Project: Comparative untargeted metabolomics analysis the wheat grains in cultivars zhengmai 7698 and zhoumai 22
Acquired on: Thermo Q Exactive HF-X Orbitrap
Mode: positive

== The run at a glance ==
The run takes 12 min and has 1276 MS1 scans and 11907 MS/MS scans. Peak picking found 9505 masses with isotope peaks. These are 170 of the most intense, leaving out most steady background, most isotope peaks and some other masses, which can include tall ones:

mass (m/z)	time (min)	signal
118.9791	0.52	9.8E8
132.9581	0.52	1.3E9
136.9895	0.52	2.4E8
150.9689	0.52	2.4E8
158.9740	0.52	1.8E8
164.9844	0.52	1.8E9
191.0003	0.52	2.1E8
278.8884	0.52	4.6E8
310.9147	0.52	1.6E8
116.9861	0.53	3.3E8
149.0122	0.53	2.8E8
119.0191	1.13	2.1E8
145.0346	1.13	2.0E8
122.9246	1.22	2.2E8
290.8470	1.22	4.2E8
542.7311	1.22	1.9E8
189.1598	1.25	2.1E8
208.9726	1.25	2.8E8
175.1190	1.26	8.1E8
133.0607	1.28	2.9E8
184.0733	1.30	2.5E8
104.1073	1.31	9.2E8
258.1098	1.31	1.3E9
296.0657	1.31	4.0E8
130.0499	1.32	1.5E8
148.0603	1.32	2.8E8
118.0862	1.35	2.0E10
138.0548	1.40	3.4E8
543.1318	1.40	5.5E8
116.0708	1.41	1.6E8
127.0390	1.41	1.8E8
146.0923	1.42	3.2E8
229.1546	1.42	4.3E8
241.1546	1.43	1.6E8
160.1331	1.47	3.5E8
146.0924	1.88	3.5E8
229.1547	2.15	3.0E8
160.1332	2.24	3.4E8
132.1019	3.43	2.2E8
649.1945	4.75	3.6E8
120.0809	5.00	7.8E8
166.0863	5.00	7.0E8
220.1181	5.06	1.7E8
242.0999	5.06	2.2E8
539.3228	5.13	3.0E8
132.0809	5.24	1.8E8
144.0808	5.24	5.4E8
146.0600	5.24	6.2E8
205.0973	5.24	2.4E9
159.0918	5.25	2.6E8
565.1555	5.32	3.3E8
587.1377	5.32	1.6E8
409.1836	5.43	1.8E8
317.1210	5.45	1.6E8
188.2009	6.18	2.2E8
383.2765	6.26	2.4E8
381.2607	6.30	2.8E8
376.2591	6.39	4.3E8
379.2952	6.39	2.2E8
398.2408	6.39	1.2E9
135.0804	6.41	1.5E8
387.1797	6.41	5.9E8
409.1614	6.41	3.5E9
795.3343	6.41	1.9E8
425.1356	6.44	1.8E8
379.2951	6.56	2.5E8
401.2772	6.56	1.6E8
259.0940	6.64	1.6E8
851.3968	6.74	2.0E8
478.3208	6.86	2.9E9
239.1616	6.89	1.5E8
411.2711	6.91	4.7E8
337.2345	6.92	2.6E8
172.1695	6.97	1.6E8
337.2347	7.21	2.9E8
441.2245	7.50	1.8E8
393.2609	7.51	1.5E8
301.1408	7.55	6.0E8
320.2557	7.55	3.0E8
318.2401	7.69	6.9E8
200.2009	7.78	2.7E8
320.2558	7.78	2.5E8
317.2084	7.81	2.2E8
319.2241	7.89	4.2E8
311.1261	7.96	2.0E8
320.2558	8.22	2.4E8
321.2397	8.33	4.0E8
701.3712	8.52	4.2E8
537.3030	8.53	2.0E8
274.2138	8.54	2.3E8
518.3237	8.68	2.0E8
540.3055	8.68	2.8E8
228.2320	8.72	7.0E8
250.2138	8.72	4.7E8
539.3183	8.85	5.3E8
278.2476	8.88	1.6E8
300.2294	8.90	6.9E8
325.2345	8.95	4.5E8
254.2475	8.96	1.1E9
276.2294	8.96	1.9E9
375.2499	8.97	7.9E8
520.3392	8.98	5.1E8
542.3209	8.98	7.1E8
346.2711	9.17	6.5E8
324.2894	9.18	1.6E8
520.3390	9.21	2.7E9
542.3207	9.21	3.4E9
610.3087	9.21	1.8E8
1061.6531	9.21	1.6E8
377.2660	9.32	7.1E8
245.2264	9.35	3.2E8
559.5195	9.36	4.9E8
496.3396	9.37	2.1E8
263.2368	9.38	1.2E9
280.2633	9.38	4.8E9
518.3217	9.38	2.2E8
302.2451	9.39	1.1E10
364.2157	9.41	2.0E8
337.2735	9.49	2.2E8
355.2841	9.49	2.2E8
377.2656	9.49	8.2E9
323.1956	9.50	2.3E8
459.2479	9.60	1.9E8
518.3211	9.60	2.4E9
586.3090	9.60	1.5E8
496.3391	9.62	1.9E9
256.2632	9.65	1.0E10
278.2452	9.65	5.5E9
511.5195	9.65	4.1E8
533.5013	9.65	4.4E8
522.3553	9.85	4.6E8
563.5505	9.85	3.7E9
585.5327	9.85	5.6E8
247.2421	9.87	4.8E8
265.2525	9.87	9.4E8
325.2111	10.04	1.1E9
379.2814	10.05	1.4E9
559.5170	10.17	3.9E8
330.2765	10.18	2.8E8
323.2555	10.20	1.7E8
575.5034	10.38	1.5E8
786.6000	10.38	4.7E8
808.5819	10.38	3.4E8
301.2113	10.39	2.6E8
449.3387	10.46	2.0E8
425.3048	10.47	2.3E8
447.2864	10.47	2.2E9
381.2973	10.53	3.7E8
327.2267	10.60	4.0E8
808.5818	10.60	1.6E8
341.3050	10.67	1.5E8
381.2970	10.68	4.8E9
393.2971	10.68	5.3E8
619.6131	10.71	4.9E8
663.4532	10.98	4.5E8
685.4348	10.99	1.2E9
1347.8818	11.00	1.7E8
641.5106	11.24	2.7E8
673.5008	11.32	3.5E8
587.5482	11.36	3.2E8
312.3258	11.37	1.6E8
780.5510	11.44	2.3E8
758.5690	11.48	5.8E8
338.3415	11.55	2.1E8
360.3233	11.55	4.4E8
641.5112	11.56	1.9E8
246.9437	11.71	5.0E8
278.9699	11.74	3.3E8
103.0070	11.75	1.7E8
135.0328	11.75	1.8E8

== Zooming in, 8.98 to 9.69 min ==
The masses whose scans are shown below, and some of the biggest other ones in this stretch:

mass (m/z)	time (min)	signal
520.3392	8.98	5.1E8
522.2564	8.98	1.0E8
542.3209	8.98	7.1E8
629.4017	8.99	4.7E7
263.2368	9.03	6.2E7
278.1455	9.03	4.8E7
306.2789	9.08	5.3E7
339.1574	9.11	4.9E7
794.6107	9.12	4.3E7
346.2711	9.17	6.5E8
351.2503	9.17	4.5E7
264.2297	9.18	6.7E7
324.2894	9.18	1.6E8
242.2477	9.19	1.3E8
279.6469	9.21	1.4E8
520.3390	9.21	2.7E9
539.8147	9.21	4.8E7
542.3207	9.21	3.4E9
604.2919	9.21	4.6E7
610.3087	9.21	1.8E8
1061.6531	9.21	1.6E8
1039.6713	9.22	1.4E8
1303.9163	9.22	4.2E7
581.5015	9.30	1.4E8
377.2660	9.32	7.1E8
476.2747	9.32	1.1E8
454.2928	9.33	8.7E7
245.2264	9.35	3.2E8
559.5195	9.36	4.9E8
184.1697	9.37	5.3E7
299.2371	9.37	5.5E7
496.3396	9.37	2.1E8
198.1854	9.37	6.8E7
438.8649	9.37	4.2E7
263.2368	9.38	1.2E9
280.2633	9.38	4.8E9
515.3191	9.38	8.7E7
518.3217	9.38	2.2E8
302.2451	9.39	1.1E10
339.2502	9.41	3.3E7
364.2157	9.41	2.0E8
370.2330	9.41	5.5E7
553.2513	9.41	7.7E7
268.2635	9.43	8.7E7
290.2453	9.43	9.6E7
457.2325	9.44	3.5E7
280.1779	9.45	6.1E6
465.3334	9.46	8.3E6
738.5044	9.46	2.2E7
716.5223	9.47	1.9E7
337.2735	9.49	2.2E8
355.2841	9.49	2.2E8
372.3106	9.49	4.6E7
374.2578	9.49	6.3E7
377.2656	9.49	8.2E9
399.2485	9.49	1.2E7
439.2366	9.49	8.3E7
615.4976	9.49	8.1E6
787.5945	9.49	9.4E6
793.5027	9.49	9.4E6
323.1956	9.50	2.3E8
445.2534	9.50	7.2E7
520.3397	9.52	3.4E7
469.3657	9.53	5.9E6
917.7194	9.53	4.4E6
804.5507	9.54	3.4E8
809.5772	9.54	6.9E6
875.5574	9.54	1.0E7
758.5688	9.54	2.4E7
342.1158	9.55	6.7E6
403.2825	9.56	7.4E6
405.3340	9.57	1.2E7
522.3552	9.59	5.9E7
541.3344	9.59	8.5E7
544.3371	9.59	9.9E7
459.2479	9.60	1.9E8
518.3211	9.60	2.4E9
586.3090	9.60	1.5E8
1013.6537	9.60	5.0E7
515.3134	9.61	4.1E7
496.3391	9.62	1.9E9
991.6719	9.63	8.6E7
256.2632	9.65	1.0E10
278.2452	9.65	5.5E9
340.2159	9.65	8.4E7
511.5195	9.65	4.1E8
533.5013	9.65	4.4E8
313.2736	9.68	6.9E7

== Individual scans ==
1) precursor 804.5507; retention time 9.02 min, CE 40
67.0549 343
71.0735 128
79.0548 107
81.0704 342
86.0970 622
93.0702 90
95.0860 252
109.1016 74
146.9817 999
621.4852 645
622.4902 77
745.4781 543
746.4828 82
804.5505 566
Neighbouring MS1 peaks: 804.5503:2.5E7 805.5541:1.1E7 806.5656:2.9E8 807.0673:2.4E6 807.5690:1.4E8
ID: A weak lead: PC 36:4, C44H80NO8P, [M+Na]+. Estimated probability 0.60.
Peak formulas, by exact mass: m/z 67.0549 C5H7+; m/z 79.0548 C6H7+; m/z 81.0704 C6H9+; m/z 86.0970 C5H12N+; m/z 93.0702 C7H9+; m/z 95.0860 C7H11+; m/z 109.1016 C8H13+; m/z 146.9817 C2H5NaO4P+; m/z 745.4781 C41H71NaO8P+; m/z 804.5505 C44H80NNaO8P+ precursor

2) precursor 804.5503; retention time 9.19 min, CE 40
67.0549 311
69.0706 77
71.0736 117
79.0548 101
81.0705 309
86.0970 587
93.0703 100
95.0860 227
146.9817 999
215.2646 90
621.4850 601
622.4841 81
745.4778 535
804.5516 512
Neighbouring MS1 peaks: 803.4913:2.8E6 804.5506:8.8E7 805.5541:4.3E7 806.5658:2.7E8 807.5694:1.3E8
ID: Ion formula C44H80NNaO8P+; adduct and structure open. Estimated probability 1.00. Class: Glycerophospholipids.
Peak formulas, by exact mass: m/z 67.0549 C5H7+; m/z 69.0706 C5H9+; m/z 79.0548 C6H7+; m/z 81.0705 C6H9+; m/z 86.0970 C5H12N+; m/z 93.0703 C7H9+; m/z 95.0860 C7H11+; m/z 146.9817 C2H5NaO4P+; m/z 745.4778 C41H71NaO8P+; m/z 804.5516 C44H80NNaO8P+ precursor

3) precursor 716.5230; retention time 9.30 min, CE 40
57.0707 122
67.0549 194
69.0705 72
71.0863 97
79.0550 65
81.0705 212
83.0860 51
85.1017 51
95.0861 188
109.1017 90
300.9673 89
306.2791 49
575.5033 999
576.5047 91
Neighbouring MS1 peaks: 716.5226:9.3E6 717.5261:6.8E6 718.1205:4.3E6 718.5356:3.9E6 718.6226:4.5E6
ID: Lipid: PE 34:2 (C39H74NO8P, [M+H]+). Only the total of carbons and double bonds is known.
Peak formulas, by exact mass: m/z 57.0707 C4H9+; m/z 67.0549 C5H7+; m/z 69.0705 C5H9+; m/z 71.0863 C5H11+; m/z 79.0550 C6H7+; m/z 81.0705 C6H9+; m/z 83.0860 C6H11+; m/z 85.1017 C6H13+; m/z 95.0861 C7H11+; m/z 109.1017 C8H13+; m/z 306.2791 C20H36NO+; m/z 575.5033 C37H67O4+

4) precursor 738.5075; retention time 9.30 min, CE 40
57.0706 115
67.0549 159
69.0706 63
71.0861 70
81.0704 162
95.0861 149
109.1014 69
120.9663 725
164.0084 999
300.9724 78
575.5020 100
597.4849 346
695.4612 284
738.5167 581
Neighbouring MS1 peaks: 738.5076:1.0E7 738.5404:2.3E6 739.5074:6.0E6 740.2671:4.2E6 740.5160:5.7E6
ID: Appears at about the same time as scan 3, and the two masses fit one molecule, C39H74NO8P, as [M+H]+ there and [M+Na]+ here. Going by this scan only: Lipid: PE 36:5 (C41H72NO8P, [M+H]+). Only the total of carbons and double bonds is known.
Peak formulas, by exact mass: m/z 57.0706 C4H9+; m/z 67.0549 C5H7+; m/z 69.0706 C5H9+; m/z 71.0861 C5H11+; m/z 81.0704 C6H9+; m/z 95.0861 C7H11+; m/z 109.1014 C8H13+; m/z 738.5167 C41H73NO8P+ precursor

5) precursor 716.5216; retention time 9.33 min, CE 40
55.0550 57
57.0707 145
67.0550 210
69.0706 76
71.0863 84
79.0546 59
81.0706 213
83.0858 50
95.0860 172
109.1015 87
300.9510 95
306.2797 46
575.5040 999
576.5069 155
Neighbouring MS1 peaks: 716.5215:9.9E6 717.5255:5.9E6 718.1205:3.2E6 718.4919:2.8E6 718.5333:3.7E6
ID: Ion formula C39H75NO8P+; adduct and structure open. Estimated probability 1.00. Class: Glycerophospholipids.
Peak formulas, by exact mass: m/z 55.0550 C4H7+; m/z 57.0707 C4H9+; m/z 67.0550 C5H7+; m/z 69.0706 C5H9+; m/z 71.0863 C5H11+; m/z 79.0546 C6H7+; m/z 81.0706 C6H9+; m/z 83.0858 C6H11+; m/z 95.0860 C7H11+; m/z 109.1015 C8H13+; m/z 306.2797 C20H36NO+; m/z 575.5040 C37H67O4+

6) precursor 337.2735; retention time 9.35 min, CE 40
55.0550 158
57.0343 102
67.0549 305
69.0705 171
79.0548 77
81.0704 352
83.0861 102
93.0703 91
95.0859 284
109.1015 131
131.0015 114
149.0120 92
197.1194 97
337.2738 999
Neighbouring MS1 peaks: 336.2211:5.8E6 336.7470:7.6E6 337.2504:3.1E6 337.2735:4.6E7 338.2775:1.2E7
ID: Ion formula C21H37O3+; adduct and structure open. Estimated probability 1.00.
Peak formulas, by exact mass: m/z 55.0550 C4H7+; m/z 57.0343 C3H5O+; m/z 67.0549 C5H7+; m/z 69.0705 C5H9+; m/z 79.0548 C6H7+; m/z 81.0704 C6H9+; m/z 83.0861 C6H11+; m/z 93.0703 C7H9+; m/z 95.0859 C7H11+; m/z 109.1015 C8H13+; m/z 337.2738 C21H37O3+ precursor

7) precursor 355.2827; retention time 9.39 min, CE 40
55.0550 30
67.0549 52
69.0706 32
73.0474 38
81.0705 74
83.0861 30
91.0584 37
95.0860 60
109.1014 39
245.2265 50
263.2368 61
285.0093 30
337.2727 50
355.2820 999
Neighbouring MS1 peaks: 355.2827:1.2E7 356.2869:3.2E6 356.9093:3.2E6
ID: C21H38O4, [M+H]+: MG 18:2 or an isomer (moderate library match).
Peak formulas, by exact mass: m/z 81.0705 C6H9+; m/z 83.0861 C6H11+; m/z 95.0860 C7H11+; m/z 109.1014 C8H13+; m/z 245.2265 C18H29+; m/z 263.2368 C18H31O+; m/z 355.2820 C21H39O4+ precursor

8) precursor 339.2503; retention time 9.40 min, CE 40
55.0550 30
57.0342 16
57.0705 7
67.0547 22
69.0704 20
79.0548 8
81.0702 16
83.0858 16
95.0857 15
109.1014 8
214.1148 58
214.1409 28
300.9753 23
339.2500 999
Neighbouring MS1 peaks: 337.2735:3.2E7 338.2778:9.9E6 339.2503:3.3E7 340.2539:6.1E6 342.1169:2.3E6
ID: By mass alone: 109.1014 C8H13+, 95.0857 C7H11+, 83.0858 C6H11+, 81.0702 C6H9+, 79.0548 C6H7+, 69.0704 C5H9+, 67.0547 C5H7+, 57.0705 C4H9+, 57.0342 C3H5O+, 55.0550 C4H7+. No confident formula. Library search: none.

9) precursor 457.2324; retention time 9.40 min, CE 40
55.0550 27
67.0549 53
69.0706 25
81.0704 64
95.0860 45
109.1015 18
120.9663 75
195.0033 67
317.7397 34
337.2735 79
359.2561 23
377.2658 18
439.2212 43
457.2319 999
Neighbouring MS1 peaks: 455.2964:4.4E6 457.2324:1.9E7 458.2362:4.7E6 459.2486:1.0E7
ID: Lipid LPA 18:2 (C21H39O7P, [M+Na]+); chains and positions are not fixed. Estimated probability 0.91.
Peak formulas, by exact mass: m/z 55.0550 C4H7+; m/z 67.0549 C5H7+; m/z 69.0706 C5H9+; m/z 81.0704 C6H9+; m/z 95.0860 C7H11+; m/z 109.1015 C8H13+; m/z 195.0033 C3H9NaO6P+; m/z 337.2735 C19H38NaO3+; m/z 359.2561 C21H36NaO3+; m/z 377.2658 C21H38NaO4+; m/z 439.2212 C21H37NaO6P+; m/z 457.2319 C21H39NaO7P+ precursor

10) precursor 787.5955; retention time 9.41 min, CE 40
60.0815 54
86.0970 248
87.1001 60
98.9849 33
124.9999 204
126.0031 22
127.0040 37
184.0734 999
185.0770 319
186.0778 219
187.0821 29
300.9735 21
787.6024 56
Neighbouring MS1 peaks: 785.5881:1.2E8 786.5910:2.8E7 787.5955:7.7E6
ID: By mass alone: 86.0970 C5H12N+, 60.0815 C3H10N+. No confident formula. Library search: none.

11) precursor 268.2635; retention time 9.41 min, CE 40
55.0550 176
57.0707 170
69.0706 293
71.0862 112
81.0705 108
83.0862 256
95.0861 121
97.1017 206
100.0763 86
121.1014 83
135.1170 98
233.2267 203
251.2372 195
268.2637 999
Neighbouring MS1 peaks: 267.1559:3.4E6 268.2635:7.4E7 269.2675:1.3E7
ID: Level 3: related to FA 18:1 amide, with -CH2 (-14.0157 Da). Likely C17H33NO, observed as [M+H]+. Suggests one CH2 fewer (demethylated form or lower homolog).
Peak formulas, by exact mass: m/z 55.0550 C4H7+; m/z 57.0707 C4H9+; m/z 69.0706 C5H9+; m/z 71.0862 C5H11+; m/z 81.0705 C6H9+; m/z 83.0862 C6H11+; m/z 95.0861 C7H11+; m/z 97.1017 C7H13+; m/z 100.0763 C5H10NO+; m/z 121.1014 C9H13+; m/z 135.1170 C10H15+; m/z 233.2267 C17H29+; m/z 251.2372 C17H31O+; m/z 268.2637 C17H34NO+ precursor

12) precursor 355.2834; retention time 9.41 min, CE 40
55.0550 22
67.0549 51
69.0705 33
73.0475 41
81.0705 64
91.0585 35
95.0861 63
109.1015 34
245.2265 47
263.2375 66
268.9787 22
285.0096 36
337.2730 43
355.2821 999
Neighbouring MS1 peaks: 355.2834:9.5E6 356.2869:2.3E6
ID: C21H38O4, [M+H]+: MG 18:2 or an isomer (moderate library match).
Peak formulas, by exact mass: m/z 81.0705 C6H9+; m/z 95.0861 C7H11+; m/z 109.1015 C8H13+; m/z 245.2265 C18H29+; m/z 263.2375 C18H31O+; m/z 355.2821 C21H39O4+ precursor

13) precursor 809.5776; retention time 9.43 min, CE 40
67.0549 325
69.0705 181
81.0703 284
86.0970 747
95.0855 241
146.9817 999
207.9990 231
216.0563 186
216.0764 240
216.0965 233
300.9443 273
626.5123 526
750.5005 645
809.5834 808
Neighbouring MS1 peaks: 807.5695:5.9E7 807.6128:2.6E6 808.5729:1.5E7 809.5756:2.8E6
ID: By mass alone: 95.0855 C7H11+, 86.0970 C5H12N+, 81.0703 C6H9+, 69.0705 C5H9+, 67.0549 C5H7+. No confident formula. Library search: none.

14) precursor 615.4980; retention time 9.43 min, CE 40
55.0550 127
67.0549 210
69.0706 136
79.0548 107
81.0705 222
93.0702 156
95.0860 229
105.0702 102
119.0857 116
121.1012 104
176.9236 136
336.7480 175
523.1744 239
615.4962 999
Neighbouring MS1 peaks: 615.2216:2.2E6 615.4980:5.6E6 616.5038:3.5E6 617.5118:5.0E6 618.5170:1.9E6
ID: By mass alone: 121.1012 C9H13+, 119.0857 C9H11+, 105.0702 C8H9+, 95.0860 C7H11+, 93.0702 C7H9+, 81.0705 C6H9+, 79.0548 C6H7+, 69.0706 C5H9+, 67.0549 C5H7+, 55.0550 C4H7+. No confident formula. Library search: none.

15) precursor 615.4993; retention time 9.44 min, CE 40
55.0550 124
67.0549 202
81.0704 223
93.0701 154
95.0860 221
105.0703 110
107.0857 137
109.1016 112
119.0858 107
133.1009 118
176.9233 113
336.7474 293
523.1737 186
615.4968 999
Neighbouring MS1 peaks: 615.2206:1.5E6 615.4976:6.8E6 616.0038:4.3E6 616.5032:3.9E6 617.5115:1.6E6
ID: Ion formula C39H67O5+; adduct and structure open. Estimated probability 0.97. Class: Glycerolipids. A better scan would help confirm this.
Peak formulas, by exact mass: m/z 55.0550 C4H7+; m/z 67.0549 C5H7+; m/z 81.0704 C6H9+; m/z 93.0701 C7H9+; m/z 95.0860 C7H11+; m/z 105.0703 C8H9+; m/z 107.0857 C8H11+; m/z 109.1016 C8H13+; m/z 119.0858 C9H11+; m/z 133.1009 C10H13+; m/z 615.4968 C39H67O5+ precursor

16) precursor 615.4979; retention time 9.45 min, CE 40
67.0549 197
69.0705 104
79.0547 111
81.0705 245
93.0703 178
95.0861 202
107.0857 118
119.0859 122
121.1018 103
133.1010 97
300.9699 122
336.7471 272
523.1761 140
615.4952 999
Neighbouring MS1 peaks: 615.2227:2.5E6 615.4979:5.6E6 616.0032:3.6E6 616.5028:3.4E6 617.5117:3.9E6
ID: By mass alone: 133.1010 C10H13+, 121.1018 C9H13+, 119.0859 C9H11+, 107.0857 C8H11+, 95.0861 C7H11+, 93.0703 C7H9+, 81.0705 C6H9+, 79.0547 C6H7+, 69.0705 C5H9+, 67.0549 C5H7+. No confident formula. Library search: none. The spectrum may be mixed.

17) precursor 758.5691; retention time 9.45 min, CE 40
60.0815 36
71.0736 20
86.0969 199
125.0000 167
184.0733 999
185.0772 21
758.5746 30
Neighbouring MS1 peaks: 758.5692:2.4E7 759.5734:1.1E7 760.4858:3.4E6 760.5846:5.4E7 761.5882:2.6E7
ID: [M+H]+ of PC 34:2, C42H80NO8P (rule-based lipid annotation). Sum composition; the individual chains are not resolved.
Peak formulas, by exact mass: m/z 86.0969 C5H12N+; m/z 125.0000 C2H6O4P+; m/z 184.0733 C5H15NO4P+; m/z 758.5746 C42H81NO8P+ precursor

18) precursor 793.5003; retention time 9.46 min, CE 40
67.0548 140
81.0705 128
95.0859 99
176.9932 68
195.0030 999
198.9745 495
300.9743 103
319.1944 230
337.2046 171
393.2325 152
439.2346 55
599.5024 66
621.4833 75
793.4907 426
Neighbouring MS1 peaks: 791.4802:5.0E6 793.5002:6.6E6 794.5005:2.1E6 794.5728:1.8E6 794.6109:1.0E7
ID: Likely formula C42H75O10P ([M+Na]+, ion C42H75NaO10P+). A better scan would help confirm this. Estimated probability 0.86.
Peak formulas, by exact mass: m/z 67.0548 C5H7+; m/z 81.0705 C6H9+; m/z 95.0859 C7H11+; m/z 176.9932 C3H7NaO5P+; m/z 195.0030 C3H9NaO6P+

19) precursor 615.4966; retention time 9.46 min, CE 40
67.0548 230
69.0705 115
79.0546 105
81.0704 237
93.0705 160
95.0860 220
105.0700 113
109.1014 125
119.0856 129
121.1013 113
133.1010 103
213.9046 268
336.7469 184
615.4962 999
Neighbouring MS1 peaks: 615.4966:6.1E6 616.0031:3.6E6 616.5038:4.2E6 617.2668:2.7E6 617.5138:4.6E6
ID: By mass alone: 133.1010 C10H13+, 121.1013 C9H13+, 119.0856 C9H11+, 109.1014 C8H13+, 105.0700 C8H9+, 95.0860 C7H11+, 93.0705 C7H9+, 81.0704 C6H9+, 79.0546 C6H7+, 69.0705 C5H9+, 67.0548 C5H7+. No confident formula. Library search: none.

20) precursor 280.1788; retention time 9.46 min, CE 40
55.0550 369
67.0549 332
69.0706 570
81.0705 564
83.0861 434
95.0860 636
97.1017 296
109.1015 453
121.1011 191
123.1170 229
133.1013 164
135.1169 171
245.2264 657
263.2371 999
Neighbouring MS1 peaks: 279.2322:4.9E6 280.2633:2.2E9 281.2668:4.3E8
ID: By mass alone: 135.1169 C10H15+, 133.1013 C10H13+, 123.1170 C9H15+, 121.1011 C9H13+, 109.1015 C8H13+, 97.1017 C7H13+, 95.0860 C7H11+, 83.0861 C6H11+, 81.0705 C6H9+, 69.0706 C5H9+, 67.0549 C5H7+, 55.0550 C4H7+. No confident formula. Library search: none. The spectrum may be mixed.

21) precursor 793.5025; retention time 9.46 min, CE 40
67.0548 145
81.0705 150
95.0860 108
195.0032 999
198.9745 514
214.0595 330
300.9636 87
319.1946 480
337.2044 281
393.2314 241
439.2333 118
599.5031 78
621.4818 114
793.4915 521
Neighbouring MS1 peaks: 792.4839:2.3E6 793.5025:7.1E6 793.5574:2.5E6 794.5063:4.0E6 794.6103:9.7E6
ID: Likely formula C42H75O10P ([M+Na]+, ion C42H75NaO10P+). Estimated probability 0.83. Class: Glycerophospholipids. A better scan would help confirm this.
Peak formulas, by exact mass: m/z 67.0548 C5H7+; m/z 81.0705 C6H9+; m/z 95.0860 C7H11+; m/z 195.0032 C3H9NaO6P+

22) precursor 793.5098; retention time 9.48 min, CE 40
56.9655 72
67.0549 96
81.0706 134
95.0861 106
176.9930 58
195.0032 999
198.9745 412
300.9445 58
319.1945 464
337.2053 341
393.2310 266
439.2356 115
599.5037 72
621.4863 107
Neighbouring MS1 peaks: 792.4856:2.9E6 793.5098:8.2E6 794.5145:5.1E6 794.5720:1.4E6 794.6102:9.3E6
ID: Best ion formula, uncertain: C44H73O12+. This spectrum alone may not be enough to confirm it. Some main peaks are unassigned, so the spectrum may be mixed.

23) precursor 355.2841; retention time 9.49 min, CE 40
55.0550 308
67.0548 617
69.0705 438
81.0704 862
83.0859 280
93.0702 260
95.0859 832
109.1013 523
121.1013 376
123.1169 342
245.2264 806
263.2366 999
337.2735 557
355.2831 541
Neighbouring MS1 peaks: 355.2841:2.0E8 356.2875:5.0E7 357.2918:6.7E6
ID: [M+H]+ of C21H38O4. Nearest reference: MG 18:2; the fit is partial.
Peak formulas, by exact mass: m/z 81.0704 C6H9+; m/z 83.0859 C6H11+; m/z 93.0702 C7H9+; m/z 95.0859 C7H11+; m/z 109.1013 C8H13+; m/z 121.1013 C9H13+; m/z 123.1169 C9H15+; m/z 245.2264 C18H29+; m/z 263.2366 C18H31O+; m/z 337.2735 C21H37O3+; m/z 355.2831 C21H39O4+ precursor

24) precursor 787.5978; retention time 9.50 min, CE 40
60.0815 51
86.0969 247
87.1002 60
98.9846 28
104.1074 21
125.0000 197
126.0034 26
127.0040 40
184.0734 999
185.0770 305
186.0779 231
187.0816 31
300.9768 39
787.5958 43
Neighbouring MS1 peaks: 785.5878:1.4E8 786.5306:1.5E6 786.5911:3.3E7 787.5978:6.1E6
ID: By mass alone: 86.0969 C5H12N+, 60.0815 C3H10N+. No confident formula. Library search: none.

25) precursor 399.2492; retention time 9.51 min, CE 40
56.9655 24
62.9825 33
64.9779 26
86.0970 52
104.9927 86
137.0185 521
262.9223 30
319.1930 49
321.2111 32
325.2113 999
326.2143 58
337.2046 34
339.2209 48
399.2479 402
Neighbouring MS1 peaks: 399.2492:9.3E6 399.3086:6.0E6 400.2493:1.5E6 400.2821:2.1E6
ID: Elutes with scan 7, and the two masses fit one molecule, C21H38O4, as [M+H]+ there and [M+2Na-H]+ here. From this scan alone: By mass alone: 86.0970 C5H12N+. No confident formula. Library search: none.

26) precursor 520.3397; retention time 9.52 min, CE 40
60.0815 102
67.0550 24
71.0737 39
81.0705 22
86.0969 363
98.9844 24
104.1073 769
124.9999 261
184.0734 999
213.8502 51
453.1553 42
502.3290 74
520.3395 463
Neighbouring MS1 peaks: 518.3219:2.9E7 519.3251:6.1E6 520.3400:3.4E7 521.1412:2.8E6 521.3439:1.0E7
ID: Lipid: LPC 18:2 (C26H50NO7P, [M+H]+).
Peak formulas, by exact mass: m/z 60.0815 C3H10N+; m/z 86.0969 C5H12N+; m/z 104.1073 C5H14NO+; m/z 124.9999 C2H6O4P+; m/z 184.0734 C5H15NO4P+; m/z 502.3290 C26H49NO6P+; m/z 520.3395 C26H51NO7P+ precursor

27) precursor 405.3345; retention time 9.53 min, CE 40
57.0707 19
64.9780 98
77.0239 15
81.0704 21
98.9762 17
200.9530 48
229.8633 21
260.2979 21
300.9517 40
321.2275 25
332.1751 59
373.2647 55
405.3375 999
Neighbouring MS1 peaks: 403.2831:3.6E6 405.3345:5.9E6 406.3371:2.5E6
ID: By mass alone: 81.0704 C6H9+, 77.0239 C2H5O3+, 57.0707 C4H9+. No confident formula. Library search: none.

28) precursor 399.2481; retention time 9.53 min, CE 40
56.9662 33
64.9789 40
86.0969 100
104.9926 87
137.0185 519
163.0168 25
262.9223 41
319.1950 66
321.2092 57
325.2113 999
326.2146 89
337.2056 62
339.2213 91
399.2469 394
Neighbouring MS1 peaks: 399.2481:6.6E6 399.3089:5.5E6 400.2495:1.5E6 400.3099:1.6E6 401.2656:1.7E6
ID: Comes out with scan 7, and the two masses fit one molecule, C21H38O4, as [M+H]+ there and [M+2Na-H]+ here. Going by this scan only: By mass alone: 86.0969 C5H12N+. No confident formula. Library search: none.

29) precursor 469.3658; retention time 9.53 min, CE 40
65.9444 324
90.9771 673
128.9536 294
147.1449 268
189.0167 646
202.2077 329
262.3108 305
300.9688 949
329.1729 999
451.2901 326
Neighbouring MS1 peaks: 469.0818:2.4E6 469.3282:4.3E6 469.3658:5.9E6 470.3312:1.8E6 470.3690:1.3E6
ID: Ion formula C29H50NaO3+; adduct and structure open. Another ion of the same compound would help confirm this. The spectrum may be mixed.

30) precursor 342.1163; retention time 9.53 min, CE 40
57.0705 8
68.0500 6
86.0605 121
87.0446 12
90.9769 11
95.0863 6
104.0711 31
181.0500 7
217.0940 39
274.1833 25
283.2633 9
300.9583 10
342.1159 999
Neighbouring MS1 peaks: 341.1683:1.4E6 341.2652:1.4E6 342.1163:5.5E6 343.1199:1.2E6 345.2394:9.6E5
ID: By mass alone: 104.0711 C4H10NO2+, 87.0446 C4H7O2+, 86.0605 C4H8NO+, 57.0705 C4H9+. No confident formula. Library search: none.

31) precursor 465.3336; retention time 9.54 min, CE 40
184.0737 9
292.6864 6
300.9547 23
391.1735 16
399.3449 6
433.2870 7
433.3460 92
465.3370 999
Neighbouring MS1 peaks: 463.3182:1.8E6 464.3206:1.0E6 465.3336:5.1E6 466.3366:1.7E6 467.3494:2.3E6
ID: Ion formula C29H46NaO3+; adduct and structure open. Another ion of the same compound would help confirm this.

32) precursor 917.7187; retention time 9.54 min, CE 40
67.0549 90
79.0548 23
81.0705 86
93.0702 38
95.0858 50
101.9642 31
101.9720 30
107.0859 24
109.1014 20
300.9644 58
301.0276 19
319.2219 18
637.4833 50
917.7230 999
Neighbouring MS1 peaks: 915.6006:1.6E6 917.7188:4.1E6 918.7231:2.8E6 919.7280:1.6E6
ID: Best ion formula, uncertain: C57H98NaO7+.
Peak formulas, by exact mass: m/z 67.0549 C5H7+; m/z 79.0548 C6H7+; m/z 81.0705 C6H9+; m/z 93.0702 C7H9+; m/z 95.0858 C7H11+; m/z 107.0859 C8H11+; m/z 109.1014 C8H13+; m/z 917.7230 C57H98NaO7+ precursor

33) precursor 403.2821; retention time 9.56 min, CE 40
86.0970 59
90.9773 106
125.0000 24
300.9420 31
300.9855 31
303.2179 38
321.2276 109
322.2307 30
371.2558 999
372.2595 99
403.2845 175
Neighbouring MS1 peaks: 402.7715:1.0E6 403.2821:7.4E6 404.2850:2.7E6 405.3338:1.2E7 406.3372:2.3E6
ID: Neutral losses: CH4O to 371.2558. By mass alone: 86.0970 C5H12N+. No confident formula. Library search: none.

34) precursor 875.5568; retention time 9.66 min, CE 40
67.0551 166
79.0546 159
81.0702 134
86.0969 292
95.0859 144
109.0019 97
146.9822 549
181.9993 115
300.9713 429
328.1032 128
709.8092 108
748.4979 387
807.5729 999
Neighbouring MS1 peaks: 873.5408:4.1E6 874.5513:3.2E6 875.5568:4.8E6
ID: By mass alone: 95.0859 C7H11+, 86.0969 C5H12N+, 81.0702 C6H9+, 79.0546 C6H7+, 67.0551 C5H7+. No confident formula. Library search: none.

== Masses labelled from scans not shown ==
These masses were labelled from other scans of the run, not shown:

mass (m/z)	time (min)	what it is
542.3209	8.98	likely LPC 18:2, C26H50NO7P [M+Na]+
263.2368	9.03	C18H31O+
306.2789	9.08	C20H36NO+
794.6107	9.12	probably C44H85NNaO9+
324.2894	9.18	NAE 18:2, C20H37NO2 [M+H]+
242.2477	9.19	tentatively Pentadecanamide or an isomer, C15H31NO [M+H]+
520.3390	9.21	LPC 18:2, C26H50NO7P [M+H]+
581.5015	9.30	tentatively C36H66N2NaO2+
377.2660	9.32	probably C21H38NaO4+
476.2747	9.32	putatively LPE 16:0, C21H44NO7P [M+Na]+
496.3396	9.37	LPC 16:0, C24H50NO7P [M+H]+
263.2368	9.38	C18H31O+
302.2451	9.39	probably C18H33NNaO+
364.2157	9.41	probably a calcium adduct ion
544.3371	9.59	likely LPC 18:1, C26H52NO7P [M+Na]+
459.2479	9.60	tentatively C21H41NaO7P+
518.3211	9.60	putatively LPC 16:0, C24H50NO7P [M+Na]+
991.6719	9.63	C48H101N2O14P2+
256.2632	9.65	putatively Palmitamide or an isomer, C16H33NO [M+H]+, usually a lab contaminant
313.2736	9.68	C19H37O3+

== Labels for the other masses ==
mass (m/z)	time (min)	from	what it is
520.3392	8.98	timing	probably [M+H]+ of the molecule that gives 542.3209 (likely LPC 18:2)
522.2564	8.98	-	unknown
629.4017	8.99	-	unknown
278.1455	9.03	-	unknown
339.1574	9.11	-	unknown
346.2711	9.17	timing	probably [M+Na]+ of the molecule that gives 324.2894 (NAE 18:2)
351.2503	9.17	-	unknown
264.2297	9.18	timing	probably [M+Na]+ of the molecule that gives 242.2477 (tentatively Pentadecanamide or an isomer)
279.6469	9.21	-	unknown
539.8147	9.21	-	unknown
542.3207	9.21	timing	probably [M+Na]+ of the molecule that gives 520.3390 (LPC 18:2)
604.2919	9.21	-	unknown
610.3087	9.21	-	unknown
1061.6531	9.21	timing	probably [2M+Na]+ of the molecule that gives 520.3390 (LPC 18:2)
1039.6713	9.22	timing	probably [2M+H]+ of the molecule that gives 520.3390 (LPC 18:2)
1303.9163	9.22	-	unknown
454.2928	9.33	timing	probably [M+H]+ of the molecule that gives 476.2747 (putatively LPE 16:0)
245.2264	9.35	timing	probably [M+H-H2O]+ of the molecule that gives 263.2368 (C18H30O)
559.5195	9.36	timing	probably [2M+H]+ of the molecule that gives 302.2451 (C18H33NO)
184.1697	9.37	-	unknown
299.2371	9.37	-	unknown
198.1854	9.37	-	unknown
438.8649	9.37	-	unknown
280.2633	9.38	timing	probably [M+H]+ of the molecule that gives 302.2451 (C18H33NO)
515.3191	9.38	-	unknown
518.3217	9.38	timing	probably [M+Na]+ of the molecule that gives 496.3396 (LPC 16:0)
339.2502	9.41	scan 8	unknown
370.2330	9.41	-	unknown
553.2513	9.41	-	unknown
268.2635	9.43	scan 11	probably C17H33NO [M+H]+
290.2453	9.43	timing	probably [M+Na]+ of the molecule that gives 268.2635 (C17H33NO)
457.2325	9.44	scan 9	LPA 18:2, C21H39O7P [M+Na]+
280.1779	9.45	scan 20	unknown
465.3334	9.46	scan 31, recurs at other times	probably C29H46NaO3+ (perhaps background, or a peak's tail)
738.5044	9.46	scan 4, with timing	PE 36:5, C41H72NO8P [M+H]+, though it may just be [M+Na]+ of the molecule that gives 716.5223 (PE 34:2)
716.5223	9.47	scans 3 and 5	PE 34:2, C39H74NO8P [M+H]+
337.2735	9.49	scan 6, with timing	probably [M+H-H2O]+ of the molecule that gives 355.2841 (tentatively MG 18:2 or an isomer)
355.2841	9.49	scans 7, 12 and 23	tentatively MG 18:2 or an isomer, C21H38O4 [M+H]+
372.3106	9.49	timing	probably [M+NH4]+ of the molecule that gives 355.2841 (tentatively MG 18:2 or an isomer)
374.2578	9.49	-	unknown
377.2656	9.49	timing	probably [M+Na]+ of the molecule that gives 355.2841 (tentatively MG 18:2 or an isomer)
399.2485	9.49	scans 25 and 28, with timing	probably [M+2Na-H]+ of the molecule that gives 355.2841 (tentatively MG 18:2 or an isomer)
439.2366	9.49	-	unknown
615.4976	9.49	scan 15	probably C39H67O5+
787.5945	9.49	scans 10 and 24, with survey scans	probably an isotope peak of 784.5839
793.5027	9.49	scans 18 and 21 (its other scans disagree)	probably C42H75O10P [M+Na]+
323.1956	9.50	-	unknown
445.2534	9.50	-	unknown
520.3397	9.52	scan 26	LPC 18:2, C26H50NO7P [M+H]+
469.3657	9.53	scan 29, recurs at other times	probably C29H50NaO3+ (the spectrum may be mixed) (perhaps background, or a peak's tail)
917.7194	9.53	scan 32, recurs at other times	tentatively C57H98NaO7+ (perhaps background, or a peak's tail)
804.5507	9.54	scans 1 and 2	tentatively PC 36:4, C44H80NO8P [M+Na]+
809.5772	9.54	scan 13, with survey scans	probably an isotope peak of 806.5654
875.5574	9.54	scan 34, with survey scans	probably an isotope peak of 874.5527
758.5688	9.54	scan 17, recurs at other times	PC 34:2, C42H80NO8P [M+H]+ (perhaps background, or a peak's tail)
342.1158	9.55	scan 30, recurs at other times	unknown (perhaps background, or a peak's tail)
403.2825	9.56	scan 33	unknown
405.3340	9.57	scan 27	unknown
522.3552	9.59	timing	probably [M+H]+ of the molecule that gives 544.3371 (likely LPC 18:1)
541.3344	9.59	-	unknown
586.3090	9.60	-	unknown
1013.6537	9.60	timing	probably [2M+Na]+ of the molecule that gives 518.3211 (putatively LPC 16:0)
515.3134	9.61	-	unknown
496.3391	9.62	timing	probably [M+H]+ of the molecule that gives 518.3211 (putatively LPC 16:0)
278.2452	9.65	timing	probably [M+Na]+ of the molecule that gives 256.2632 (putatively Palmitamide or an isomer), usually a lab contaminant
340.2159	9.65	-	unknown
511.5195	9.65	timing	probably [2M+H]+ of the molecule that gives 256.2632 (putatively Palmitamide or an isomer), usually a lab contaminant
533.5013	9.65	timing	probably [2M+Na]+ of the molecule that gives 256.2632 (putatively Palmitamide or an isomer), usually a lab contaminant

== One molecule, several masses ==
- At 8.98 min, 2 masses probably come from one molecule, likely LPC 18:2 (C26H50NO7P): 542.3209 [M+Na]+ and 520.3392 [M+H]+.
- At 9.18 min, 2 masses probably come from one molecule, NAE 18:2 (C20H37NO2): 324.2894 [M+H]+ and 346.2711 [M+Na]+.
- At 9.19 min, 2 masses probably come from one molecule, tentatively Pentadecanamide or an isomer (C15H31NO): 242.2477 [M+H]+ and 264.2297 [M+Na]+.
- At 9.21 min, 4 masses probably come from one molecule, LPC 18:2 (C26H50NO7P): 520.3390 [M+H]+, 542.3207 [M+Na]+, 1039.6713 [2M+H]+ and 1061.6531 [2M+Na]+.
- At 9.32 min, 2 masses probably come from one molecule, putatively LPE 16:0 (C21H44NO7P): 476.2747 [M+Na]+ and 454.2928 [M+H]+.
- At 9.37 min, 2 masses probably come from one molecule, LPC 16:0 (C24H50NO7P): 496.3396 [M+H]+ and 518.3217 [M+Na]+.
- At 9.38 min, 2 masses probably come from one molecule, C18H30O: 263.2368 [M+H]+ and 245.2264 [M+H-H2O]+.
- At 9.39 min, 3 masses probably come from one molecule, C18H33NO: 302.2451 [M+Na]+, 280.2633 [M+H]+ and 559.5195 [2M+H]+.
- At 9.43 min, 2 masses probably come from one molecule, C17H33NO: 268.2635 [M+H]+ and 290.2453 [M+Na]+.
- At 9.49 min, 5 masses probably come from one molecule, tentatively MG 18:2 or an isomer (C21H38O4): 355.2841 [M+H]+, 377.2656 [M+Na]+, 372.3106 [M+NH4]+, 337.2735 [M+H-H2O]+ and 399.2485 [M+2Na-H]+.
- At 9.59 min, 2 masses probably come from one molecule, likely LPC 18:1 (C26H52NO7P): 544.3371 [M+Na]+ and 522.3552 [M+H]+.
- At 9.60 min, 3 masses probably come from one molecule, putatively LPC 16:0 (C24H50NO7P): 518.3211 [M+Na]+, 496.3391 [M+H]+ and 1013.6537 [2M+Na]+.
- At 9.65 min, 4 masses probably come from one molecule, putatively Palmitamide or an isomer (C16H33NO), usually a lab contaminant: 256.2632 [M+H]+, 278.2452 [M+Na]+, 511.5195 [2M+H]+ and 533.5013 [2M+Na]+.